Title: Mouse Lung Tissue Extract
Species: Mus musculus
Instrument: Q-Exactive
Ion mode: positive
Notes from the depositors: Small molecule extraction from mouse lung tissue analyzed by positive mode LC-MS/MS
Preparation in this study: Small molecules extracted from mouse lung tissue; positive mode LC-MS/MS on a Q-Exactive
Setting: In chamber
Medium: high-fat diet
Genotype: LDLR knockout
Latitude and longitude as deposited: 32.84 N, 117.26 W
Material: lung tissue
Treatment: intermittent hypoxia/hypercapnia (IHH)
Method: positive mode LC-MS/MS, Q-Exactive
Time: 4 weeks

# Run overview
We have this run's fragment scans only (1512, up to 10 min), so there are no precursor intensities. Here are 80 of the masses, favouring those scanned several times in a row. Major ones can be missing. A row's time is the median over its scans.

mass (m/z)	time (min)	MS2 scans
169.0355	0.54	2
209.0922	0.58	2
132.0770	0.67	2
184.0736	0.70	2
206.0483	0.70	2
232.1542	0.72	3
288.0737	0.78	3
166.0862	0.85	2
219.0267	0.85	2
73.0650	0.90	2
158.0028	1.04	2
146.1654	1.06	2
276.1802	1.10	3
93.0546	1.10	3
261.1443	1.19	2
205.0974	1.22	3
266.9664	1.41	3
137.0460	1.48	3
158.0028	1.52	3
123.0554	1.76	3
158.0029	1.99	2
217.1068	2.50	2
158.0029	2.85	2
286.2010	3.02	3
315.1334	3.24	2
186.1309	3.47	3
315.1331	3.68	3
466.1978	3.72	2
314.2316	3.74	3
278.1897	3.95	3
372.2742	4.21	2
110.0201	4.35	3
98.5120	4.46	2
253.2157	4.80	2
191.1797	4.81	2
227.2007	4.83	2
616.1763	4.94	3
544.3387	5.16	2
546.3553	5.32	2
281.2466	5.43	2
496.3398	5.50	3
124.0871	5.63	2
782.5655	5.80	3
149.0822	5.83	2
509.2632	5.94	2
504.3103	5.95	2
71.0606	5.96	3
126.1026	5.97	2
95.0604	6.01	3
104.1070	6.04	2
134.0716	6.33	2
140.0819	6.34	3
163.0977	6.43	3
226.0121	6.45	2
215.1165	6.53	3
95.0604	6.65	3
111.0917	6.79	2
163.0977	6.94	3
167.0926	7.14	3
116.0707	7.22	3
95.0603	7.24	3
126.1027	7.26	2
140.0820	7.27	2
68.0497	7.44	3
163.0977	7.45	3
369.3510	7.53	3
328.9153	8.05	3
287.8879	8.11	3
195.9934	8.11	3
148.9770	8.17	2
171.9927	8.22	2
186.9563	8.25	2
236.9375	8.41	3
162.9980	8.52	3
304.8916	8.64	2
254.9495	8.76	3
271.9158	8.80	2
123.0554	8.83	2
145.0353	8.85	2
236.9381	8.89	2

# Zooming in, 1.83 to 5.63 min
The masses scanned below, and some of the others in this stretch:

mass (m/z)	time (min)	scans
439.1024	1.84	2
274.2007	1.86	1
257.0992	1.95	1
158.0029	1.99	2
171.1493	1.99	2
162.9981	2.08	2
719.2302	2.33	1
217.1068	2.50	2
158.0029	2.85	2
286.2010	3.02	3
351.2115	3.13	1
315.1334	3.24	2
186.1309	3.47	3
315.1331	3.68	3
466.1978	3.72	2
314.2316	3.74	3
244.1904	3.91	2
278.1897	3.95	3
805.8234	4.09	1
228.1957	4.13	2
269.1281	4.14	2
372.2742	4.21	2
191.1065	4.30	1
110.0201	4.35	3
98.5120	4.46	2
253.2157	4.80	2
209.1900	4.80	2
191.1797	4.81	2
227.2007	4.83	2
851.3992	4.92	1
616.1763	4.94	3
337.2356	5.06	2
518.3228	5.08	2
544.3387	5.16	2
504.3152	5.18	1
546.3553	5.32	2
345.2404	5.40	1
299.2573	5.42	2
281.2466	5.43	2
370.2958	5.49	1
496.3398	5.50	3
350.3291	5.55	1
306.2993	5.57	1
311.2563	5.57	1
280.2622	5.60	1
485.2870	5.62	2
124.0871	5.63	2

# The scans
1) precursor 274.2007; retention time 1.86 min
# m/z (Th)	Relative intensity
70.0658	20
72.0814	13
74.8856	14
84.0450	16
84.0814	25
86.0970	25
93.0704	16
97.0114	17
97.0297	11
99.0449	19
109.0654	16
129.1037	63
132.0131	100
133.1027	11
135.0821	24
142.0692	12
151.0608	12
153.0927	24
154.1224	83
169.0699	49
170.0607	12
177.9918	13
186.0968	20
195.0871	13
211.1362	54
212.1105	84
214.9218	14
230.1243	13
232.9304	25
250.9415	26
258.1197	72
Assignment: Low-mass fragments fit 99.0449 C5H7O2+, 86.0970 C5H12N+, 84.0814 C5H10N+, 84.0450 C4H6NO+, 72.0814 C4H10N+, 70.0658 C4H8N+.

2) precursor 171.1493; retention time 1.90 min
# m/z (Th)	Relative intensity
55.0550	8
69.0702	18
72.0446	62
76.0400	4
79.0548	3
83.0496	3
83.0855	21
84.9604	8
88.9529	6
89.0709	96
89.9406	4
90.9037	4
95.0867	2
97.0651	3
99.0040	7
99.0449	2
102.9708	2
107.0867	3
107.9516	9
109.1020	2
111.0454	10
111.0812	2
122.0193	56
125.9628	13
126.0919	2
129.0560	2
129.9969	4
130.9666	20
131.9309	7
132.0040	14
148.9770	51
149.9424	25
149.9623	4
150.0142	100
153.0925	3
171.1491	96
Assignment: Composition C9H19N2O+; not identified further. A better scan would help confirm this.

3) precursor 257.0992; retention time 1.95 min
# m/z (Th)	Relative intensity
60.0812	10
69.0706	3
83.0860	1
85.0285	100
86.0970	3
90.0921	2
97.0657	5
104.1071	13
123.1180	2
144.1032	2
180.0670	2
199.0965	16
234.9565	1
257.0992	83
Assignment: Ion C10H18NaO6+, likely [M+Na]+ of C10H18O6; structure open. This ion alone may not settle the call.
Assigned peaks:
  85.0285 = C4H5O2+ (C6H13NaO4 lost)
  97.0657 = C6H9O+ (C4H9NaO5 lost)
  199.0965 = C10H15O4+
  257.0992 = precursor

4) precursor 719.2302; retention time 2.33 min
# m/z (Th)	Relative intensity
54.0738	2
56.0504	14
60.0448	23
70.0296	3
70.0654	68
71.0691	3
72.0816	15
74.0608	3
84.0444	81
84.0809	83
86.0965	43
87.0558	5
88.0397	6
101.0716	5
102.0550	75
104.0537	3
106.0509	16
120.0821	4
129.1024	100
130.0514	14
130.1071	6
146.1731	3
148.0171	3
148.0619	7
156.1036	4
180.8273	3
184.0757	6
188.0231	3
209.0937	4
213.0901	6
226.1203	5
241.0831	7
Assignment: Low-mass fragments fit 102.0550 C4H8NO2+, 88.0397 C3H6NO2+, 86.0965 C5H12N+, 84.0809 C5H10N+, 84.0444 C4H6NO+, 72.0816 C4H10N+, 70.0654 C4H8N+, 60.0448 C2H6NO+, 56.0504 C3H6N+.

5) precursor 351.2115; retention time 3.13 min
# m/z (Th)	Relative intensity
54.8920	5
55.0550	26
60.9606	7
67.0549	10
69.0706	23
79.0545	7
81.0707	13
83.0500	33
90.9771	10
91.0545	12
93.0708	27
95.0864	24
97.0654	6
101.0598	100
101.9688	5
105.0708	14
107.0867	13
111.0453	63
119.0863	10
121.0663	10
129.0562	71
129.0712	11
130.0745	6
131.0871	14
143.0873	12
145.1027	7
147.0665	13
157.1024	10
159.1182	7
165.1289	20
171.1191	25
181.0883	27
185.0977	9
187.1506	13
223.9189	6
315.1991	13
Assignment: Low-mass fragments fit 157.1024 C12H13+, 129.0712 C10H9+, 119.0863 C9H11+, 107.0867 C8H11+, 105.0708 C8H9+, 97.0654 C6H9O+, 95.0864 C7H11+, 93.0708 C7H9+, 91.0545 C7H7+, 83.0500 C5H7O+, 81.0707 C6H9+, 79.0545 C6H7+, 69.0706 C5H9+, 67.0549 C5H7+, 55.0550 C4H7+.

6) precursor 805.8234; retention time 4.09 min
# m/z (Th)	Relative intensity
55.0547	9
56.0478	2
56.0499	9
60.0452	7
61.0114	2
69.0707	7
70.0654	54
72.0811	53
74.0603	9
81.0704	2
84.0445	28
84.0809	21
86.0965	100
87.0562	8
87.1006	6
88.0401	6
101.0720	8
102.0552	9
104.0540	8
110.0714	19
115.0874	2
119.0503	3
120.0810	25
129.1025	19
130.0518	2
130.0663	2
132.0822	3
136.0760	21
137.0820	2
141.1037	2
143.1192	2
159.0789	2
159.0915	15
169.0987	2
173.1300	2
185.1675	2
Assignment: Low-mass fragments fit 159.0915 C10H11N2+, 120.0810 C8H10N+, 102.0552 C4H8NO2+, 101.0720 C4H9N2O+, 88.0401 C3H6NO2+, 87.0562 C3H7N2O+, 86.0965 C5H12N+, 84.0809 C5H10N+, 84.0445 C4H6NO+, 74.0603 C3H8NO+, 72.0811 C4H10N+, 70.0654 C4H8N+, 69.0707 C5H9+, 60.0452 C2H6NO+, 56.0499 C3H6N+, 55.0547 C4H7+.

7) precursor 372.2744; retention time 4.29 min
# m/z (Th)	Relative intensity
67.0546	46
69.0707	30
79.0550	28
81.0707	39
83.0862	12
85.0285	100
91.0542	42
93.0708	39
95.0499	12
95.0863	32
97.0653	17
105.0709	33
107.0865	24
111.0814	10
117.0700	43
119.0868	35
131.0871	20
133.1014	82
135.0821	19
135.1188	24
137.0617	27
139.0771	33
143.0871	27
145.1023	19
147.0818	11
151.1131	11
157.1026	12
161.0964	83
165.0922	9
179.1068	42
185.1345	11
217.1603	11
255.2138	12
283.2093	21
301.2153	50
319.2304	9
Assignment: [M+H]+ of CAR 13:1;O, C20H37NO5 (rule-based lipid annotation).
Assigned peaks:
  67.0546 = C5H7+
  69.0707 = C5H9+
  79.0550 = C6H7+
  81.0707 = C6H9+
  83.0862 = C6H11+
  85.0285 = C4H5O2+
  91.0542 = C7H7+
  93.0708 = C7H9+
  95.0499 = C6H7O+
  95.0863 = C7H11+
  97.0653 = C6H9O+
  105.0709 = C8H9+
  107.0865 = C8H11+
  111.0814 = C7H11O+
  117.0700 = C9H9+
  133.1014 = C10H13+
  145.1023 = C11H13+
  161.0964 = C11H13O+
  165.0922 = C10H13O2+
  179.1068 = C11H15O2+
  301.2153 = C20H29O2+

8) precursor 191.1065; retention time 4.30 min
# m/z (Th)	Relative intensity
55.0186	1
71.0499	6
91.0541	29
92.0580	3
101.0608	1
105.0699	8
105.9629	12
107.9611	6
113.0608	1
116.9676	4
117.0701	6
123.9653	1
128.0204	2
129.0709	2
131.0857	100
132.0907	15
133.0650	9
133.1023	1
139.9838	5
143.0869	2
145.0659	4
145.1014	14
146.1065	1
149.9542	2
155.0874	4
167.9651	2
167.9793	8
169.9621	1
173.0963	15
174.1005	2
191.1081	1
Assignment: Composition C12H15O2+; not identified further.
Assigned peaks:
  71.0499 = C4H7O+ (C8H8O lost)
  91.0541 = C7H7+ (C5H8O2 lost)
  105.0699 = C8H9+ (C4H6O2 lost)
  117.0701 = C9H9+ (C3H6O2 lost)
  131.0857 = C10H11+ (C2H4O2 lost)
  133.0650 = C9H9O+ (C3H6O lost)
  145.1014 = C11H13+ (CH2O2 lost)
  173.0963 = C12H13O+ (H2O lost)
  191.1081 = precursor

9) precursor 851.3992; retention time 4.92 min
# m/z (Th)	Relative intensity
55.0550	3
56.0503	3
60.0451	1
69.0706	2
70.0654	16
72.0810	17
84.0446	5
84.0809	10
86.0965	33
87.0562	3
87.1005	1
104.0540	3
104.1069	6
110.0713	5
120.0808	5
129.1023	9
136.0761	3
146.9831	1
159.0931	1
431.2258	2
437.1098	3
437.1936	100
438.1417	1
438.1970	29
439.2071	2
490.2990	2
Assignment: Low-mass fragments fit 120.0808 C8H10N+, 104.1069 C5H14NO+, 86.0965 C5H12N+, 84.0809 C5H10N+, 84.0446 C4H6NO+, 72.0810 C4H10N+, 70.0654 C4H8N+.

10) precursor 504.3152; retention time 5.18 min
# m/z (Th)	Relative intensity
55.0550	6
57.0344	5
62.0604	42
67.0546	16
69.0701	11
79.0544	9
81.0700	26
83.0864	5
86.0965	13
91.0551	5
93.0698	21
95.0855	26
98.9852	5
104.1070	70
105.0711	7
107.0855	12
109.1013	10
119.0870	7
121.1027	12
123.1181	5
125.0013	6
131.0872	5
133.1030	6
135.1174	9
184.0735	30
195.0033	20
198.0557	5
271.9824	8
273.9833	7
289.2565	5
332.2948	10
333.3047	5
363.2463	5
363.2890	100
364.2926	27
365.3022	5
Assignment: Low-mass fragments fit 135.1174 C10H15+, 109.1013 C8H13+, 107.0855 C8H11+, 105.0711 C8H9+, 104.1070 C5H14NO+, 95.0855 C7H11+, 93.0698 C7H9+, 91.0551 C7H7+, 86.0965 C5H12N+, 83.0864 C6H11+, 81.0700 C6H9+, 79.0544 C6H7+, 69.0701 C5H9+, 67.0546 C5H7+, 62.0604 C2H8NO+, 55.0550 C4H7+.

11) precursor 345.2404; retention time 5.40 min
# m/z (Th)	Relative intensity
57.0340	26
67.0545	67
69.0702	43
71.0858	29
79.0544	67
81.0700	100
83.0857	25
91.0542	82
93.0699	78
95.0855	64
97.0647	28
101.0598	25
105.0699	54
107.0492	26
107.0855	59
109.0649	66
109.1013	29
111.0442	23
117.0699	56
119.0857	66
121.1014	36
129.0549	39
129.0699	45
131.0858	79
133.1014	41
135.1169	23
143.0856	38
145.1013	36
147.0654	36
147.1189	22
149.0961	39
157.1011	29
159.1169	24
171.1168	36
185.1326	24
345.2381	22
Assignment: Composition C22H33O3+; not identified further.
Assigned peaks:
  57.0340 = C3H5O+
  67.0545 = C5H7+
  69.0702 = C5H9+
  71.0858 = C5H11+
  79.0544 = C6H7+
  81.0700 = C6H9+
  83.0857 = C6H11+
  91.0542 = C7H7+
  93.0699 = C7H9+
  95.0855 = C7H11+
  97.0647 = C6H9O+
  101.0598 = C5H9O2+
  105.0699 = C8H9+
  107.0492 = C7H7O+
  107.0855 = C8H11+
  109.0649 = C7H9O+
  109.1013 = C8H13+
  111.0442 = C6H7O2+
  117.0699 = C9H9+
  119.0857 = C9H11+
  121.1014 = C9H13+
  129.0549 = C6H9O3+
  129.0699 = C10H9+
  131.0858 = C10H11+
  133.1014 = C10H13+
  135.1169 = C10H15+
  143.0856 = C11H11+
  145.1013 = C11H13+
  149.0961 = C10H13O+ (C12H20O2 lost)
  157.1011 = C12H13+ (C10H20O3 lost)
  159.1169 = C12H15+ (C10H18O3 lost)
  171.1168 = C13H15+ (C9H18O3 lost)
  185.1326 = C14H17+ (C8H16O3 lost)

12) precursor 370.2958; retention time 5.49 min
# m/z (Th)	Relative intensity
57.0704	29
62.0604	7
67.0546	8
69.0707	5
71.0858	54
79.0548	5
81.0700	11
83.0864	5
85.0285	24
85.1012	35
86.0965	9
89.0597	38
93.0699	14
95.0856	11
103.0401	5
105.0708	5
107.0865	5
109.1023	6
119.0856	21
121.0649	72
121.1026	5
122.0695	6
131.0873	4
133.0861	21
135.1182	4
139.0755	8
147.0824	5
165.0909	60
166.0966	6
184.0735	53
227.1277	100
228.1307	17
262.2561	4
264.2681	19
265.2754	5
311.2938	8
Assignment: Formula only (level 4): ion C21H40NO4+; adduct uncertain.
Assigned peaks:
  57.0704 = C4H9+
  67.0546 = C5H7+
  69.0707 = C5H9+
  71.0858 = C5H11+
  79.0548 = C6H7+
  81.0700 = C6H9+
  83.0864 = C6H11+
  85.0285 = C4H5O2+
  85.1012 = C6H13+
  93.0699 = C7H9+
  95.0856 = C7H11+
  103.0401 = C4H7O3+
  105.0708 = C8H9+
  107.0865 = C8H11+
  109.1023 = C8H13+
  119.0856 = C9H11+
  121.0649 = C8H9O+
  139.0755 = C8H11O2+
  165.0909 = C10H13O2+
  227.1277 = C12H19O4+ (C9H21N lost)
  264.2681 = C18H34N+ (C3H6O4 lost)
  311.2938 = C20H39O2+ (CHNO2 lost)

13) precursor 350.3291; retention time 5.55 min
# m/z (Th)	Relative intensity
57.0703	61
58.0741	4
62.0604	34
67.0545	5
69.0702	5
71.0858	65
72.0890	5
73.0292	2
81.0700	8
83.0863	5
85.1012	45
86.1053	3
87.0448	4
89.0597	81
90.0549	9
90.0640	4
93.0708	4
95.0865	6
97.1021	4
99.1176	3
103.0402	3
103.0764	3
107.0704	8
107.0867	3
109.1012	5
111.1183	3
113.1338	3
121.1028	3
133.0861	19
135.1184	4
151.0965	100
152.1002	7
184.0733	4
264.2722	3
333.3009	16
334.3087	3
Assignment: Composition C19H44NO4+; not identified further. Class: Organooxygen compounds.
Assigned peaks:
  57.0703 = C4H9+
  67.0545 = C5H7+
  69.0702 = C5H9+
  71.0858 = C5H11+
  81.0700 = C6H9+
  83.0863 = C6H11+
  85.1012 = C6H13+
  87.0448 = C4H7O2+
  95.0865 = C7H11+
  97.1021 = C7H13+
  107.0704 = C4H11O3+
  109.1012 = C8H13+
  151.0965 = C6H15O4+ (C13H29N lost)
  333.3009 = C19H41O4+ (NH3 lost)

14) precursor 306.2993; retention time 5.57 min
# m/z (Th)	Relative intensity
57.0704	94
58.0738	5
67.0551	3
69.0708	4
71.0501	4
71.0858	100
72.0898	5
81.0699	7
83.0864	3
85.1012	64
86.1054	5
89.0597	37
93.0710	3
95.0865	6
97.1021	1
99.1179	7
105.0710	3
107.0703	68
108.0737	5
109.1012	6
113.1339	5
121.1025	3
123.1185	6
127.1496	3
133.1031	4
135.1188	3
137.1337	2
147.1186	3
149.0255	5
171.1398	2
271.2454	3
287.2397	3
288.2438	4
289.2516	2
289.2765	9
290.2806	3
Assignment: Ion C17H40NO3+, likely [M+NH4]+ of C17H36O3; structure open. Class: Organooxygen compounds.
Assigned peaks:
  57.0704 = C4H9+
  69.0708 = C5H9+
  71.0858 = C5H11+
  81.0699 = C6H9+
  85.1012 = C6H13+
  95.0865 = C7H11+
  99.1179 = C7H15+
  107.0703 = C4H11O3+ (C13H29N lost)
  109.1012 = C8H13+
Ranked candidates for C17H36O3 [M+NH4]+:
  2-(2-tridecoxyethoxy)ethanol, CCCCCCCCCCCCCOCCOCCO 16%
  something else 84%

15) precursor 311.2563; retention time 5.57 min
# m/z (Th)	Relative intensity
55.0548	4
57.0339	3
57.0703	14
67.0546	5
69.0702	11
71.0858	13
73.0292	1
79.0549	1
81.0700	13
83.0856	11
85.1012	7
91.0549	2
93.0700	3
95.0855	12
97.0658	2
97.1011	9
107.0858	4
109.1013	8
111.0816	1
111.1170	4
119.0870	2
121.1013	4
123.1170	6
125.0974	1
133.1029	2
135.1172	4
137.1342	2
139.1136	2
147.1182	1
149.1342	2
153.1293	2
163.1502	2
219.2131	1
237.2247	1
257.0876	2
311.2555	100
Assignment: Elutes with scan 14, and the two masses fit one molecule, C17H36O3, as [M+NH4]+ there and [M+Na]+ here. Without that clue: MG 16:1, C19H36O4, [M+H-H2O]+ (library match). The chain is known only by its carbons and double bonds. (monoacylglycerol).
Assigned peaks:
  55.0548 = C4H7+
  57.0339 = C3H5O+
  57.0703 = C4H9+
  67.0546 = C5H7+
  69.0702 = C5H9+
  71.0858 = C5H11+
  79.0549 = C6H7+
  81.0700 = C6H9+
  83.0856 = C6H11+
  85.1012 = C6H13+
  93.0700 = C7H9+
  95.0855 = C7H11+
  97.0658 = C6H9O+
  97.1011 = C7H13+
  107.0858 = C8H11+
  109.1013 = C8H13+
  111.0816 = C7H11O+
  111.1170 = C8H15+
  121.1013 = C9H13+ (C10H22O3 lost)
  123.1170 = C9H15+ (C10H20O3 lost)
  125.0974 = C8H13O+ (C11H22O2 lost)
  135.1172 = C10H15+ (C9H20O3 lost)
  311.2555 = precursor

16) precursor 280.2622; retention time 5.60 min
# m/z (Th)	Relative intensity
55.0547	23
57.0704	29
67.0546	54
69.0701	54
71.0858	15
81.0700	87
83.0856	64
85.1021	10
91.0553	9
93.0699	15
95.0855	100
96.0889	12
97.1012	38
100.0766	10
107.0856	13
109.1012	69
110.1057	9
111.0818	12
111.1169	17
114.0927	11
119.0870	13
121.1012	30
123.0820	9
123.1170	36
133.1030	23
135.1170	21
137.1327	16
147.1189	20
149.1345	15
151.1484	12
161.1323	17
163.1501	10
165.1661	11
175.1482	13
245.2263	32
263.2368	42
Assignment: Composition C18H34NO+; not identified further. Class: Fatty Acyls.
Assigned peaks:
  55.0547 = C4H7+
  57.0704 = C4H9+
  67.0546 = C5H7+
  69.0701 = C5H9+
  71.0858 = C5H11+
  81.0700 = C6H9+ (C12H25NO lost)
  83.0856 = C6H11+ (C12H23NO lost)
  85.1021 = C6H13+ (C12H21NO lost)
  91.0553 = C7H7+
  93.0699 = C7H9+ (C11H25NO lost)
  95.0855 = C7H11+ (C11H23NO lost)
  97.1012 = C7H13+ (C11H21NO lost)
  100.0766 = C5H10NO+ (C13H24 lost)
  107.0856 = C8H11+ (C10H23NO lost)
  109.1012 = C8H13+ (C10H21NO lost)
  111.1169 = C8H15+ (C10H19NO lost)
  121.1012 = C9H13+ (C9H21NO lost)
  123.1170 = C9H15+ (C9H19NO lost)
  135.1170 = C10H15+ (C8H19NO lost)
  137.1327 = C10H17+ (C8H17NO lost)
  151.1484 = C11H19+ (C7H15NO lost)
  245.2263 = C18H29+ (H2O + NH3 lost)
  263.2368 = C18H31O+ (NH3 lost)

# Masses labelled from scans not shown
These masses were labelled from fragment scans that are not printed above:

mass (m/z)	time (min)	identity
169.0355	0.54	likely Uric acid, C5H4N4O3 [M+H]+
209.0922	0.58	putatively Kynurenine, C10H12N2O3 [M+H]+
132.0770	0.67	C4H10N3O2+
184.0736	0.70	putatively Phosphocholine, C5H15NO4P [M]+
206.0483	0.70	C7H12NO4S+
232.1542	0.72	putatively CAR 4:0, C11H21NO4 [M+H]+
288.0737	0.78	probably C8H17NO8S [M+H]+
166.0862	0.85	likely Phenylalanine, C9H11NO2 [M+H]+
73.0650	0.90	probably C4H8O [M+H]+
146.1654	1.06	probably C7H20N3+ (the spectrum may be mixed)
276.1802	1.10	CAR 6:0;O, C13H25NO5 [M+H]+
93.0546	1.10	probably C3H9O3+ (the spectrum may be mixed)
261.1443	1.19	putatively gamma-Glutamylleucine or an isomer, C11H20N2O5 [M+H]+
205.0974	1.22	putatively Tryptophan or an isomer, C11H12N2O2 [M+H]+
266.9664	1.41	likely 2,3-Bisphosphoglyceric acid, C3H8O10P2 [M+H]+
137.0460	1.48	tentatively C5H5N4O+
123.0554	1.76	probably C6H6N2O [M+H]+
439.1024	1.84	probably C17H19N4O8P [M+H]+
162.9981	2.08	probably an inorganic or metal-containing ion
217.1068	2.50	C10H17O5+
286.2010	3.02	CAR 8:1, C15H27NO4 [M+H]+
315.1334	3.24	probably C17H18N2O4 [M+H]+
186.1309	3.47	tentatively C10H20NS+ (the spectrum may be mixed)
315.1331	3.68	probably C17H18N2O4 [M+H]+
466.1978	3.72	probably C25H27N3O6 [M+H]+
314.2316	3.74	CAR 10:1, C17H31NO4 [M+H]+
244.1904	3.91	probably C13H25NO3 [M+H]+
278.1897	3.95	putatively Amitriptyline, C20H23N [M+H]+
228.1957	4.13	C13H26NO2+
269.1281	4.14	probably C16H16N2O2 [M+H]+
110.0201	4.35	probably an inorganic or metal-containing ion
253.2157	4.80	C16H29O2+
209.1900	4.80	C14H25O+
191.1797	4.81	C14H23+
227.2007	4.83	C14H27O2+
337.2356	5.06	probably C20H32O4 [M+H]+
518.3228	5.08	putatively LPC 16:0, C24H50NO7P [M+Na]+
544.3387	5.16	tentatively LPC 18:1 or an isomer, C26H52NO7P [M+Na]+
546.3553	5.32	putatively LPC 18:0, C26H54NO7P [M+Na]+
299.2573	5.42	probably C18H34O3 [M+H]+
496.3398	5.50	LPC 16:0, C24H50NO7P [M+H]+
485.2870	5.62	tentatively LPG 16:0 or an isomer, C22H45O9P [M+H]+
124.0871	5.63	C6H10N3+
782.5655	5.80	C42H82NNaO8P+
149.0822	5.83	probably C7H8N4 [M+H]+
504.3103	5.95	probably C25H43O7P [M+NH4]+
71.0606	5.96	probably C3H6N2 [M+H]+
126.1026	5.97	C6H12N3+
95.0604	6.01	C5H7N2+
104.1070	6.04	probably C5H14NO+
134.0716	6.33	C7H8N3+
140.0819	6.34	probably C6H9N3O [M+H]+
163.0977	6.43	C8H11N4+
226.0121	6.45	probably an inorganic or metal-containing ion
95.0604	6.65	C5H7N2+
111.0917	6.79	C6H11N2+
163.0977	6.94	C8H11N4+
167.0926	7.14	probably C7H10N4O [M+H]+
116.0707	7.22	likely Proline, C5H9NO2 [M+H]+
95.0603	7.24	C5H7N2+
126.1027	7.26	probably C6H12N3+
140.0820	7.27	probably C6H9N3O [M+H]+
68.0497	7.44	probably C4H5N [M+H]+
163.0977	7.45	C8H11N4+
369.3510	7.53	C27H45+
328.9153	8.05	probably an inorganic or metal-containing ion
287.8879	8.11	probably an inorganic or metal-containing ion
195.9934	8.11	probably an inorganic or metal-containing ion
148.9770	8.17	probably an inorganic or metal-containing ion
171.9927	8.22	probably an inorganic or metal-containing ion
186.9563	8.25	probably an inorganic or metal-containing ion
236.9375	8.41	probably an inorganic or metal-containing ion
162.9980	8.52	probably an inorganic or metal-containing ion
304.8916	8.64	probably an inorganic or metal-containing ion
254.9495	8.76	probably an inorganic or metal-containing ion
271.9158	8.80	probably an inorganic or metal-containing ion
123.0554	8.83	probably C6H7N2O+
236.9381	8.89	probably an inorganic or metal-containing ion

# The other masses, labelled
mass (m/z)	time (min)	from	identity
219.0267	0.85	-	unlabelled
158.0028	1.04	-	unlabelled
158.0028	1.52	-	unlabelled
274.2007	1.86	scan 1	unlabelled
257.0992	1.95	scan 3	probably C10H18O6 [M+Na]+
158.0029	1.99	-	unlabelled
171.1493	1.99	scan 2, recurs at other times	probably C9H19N2O+ (perhaps background, or a peak's tail)
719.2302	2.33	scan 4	unlabelled
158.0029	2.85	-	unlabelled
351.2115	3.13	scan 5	unlabelled
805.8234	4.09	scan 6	unlabelled
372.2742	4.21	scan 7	CAR 13:1;O, C20H37NO5 [M+H]+
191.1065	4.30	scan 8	C12H15O2+
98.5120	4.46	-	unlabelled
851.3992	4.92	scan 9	unlabelled
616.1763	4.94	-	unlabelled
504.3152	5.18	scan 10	unlabelled
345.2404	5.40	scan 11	C22H33O3+
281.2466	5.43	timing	probably [M+H-H2O]+ of the molecule that gives 299.2573 (C18H34O3)
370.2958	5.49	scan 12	C21H40NO4+
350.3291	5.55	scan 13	C19H44NO4+
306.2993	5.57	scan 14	probably C17H36O3 [M+NH4]+
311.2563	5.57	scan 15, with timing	putatively MG 16:1, C19H36O4 [M+H-H2O]+, though it may just be [M+Na]+ of the molecule that gives 306.2993 (C17H36O3)
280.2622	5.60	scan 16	C18H34NO+
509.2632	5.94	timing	probably [M+Na]+ of the molecule that gives 504.3103 (C25H43O7P)
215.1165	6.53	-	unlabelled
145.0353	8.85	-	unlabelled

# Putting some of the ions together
- At 5.42 min, 2 masses probably come from one molecule, C18H34O3: 299.2573 [M+H]+ and 281.2466 [M+H-H2O]+.
- At 5.95 min, 2 masses probably come from one molecule, C25H43O7P: 504.3103 [M+NH4]+ and 509.2632 [M+Na]+.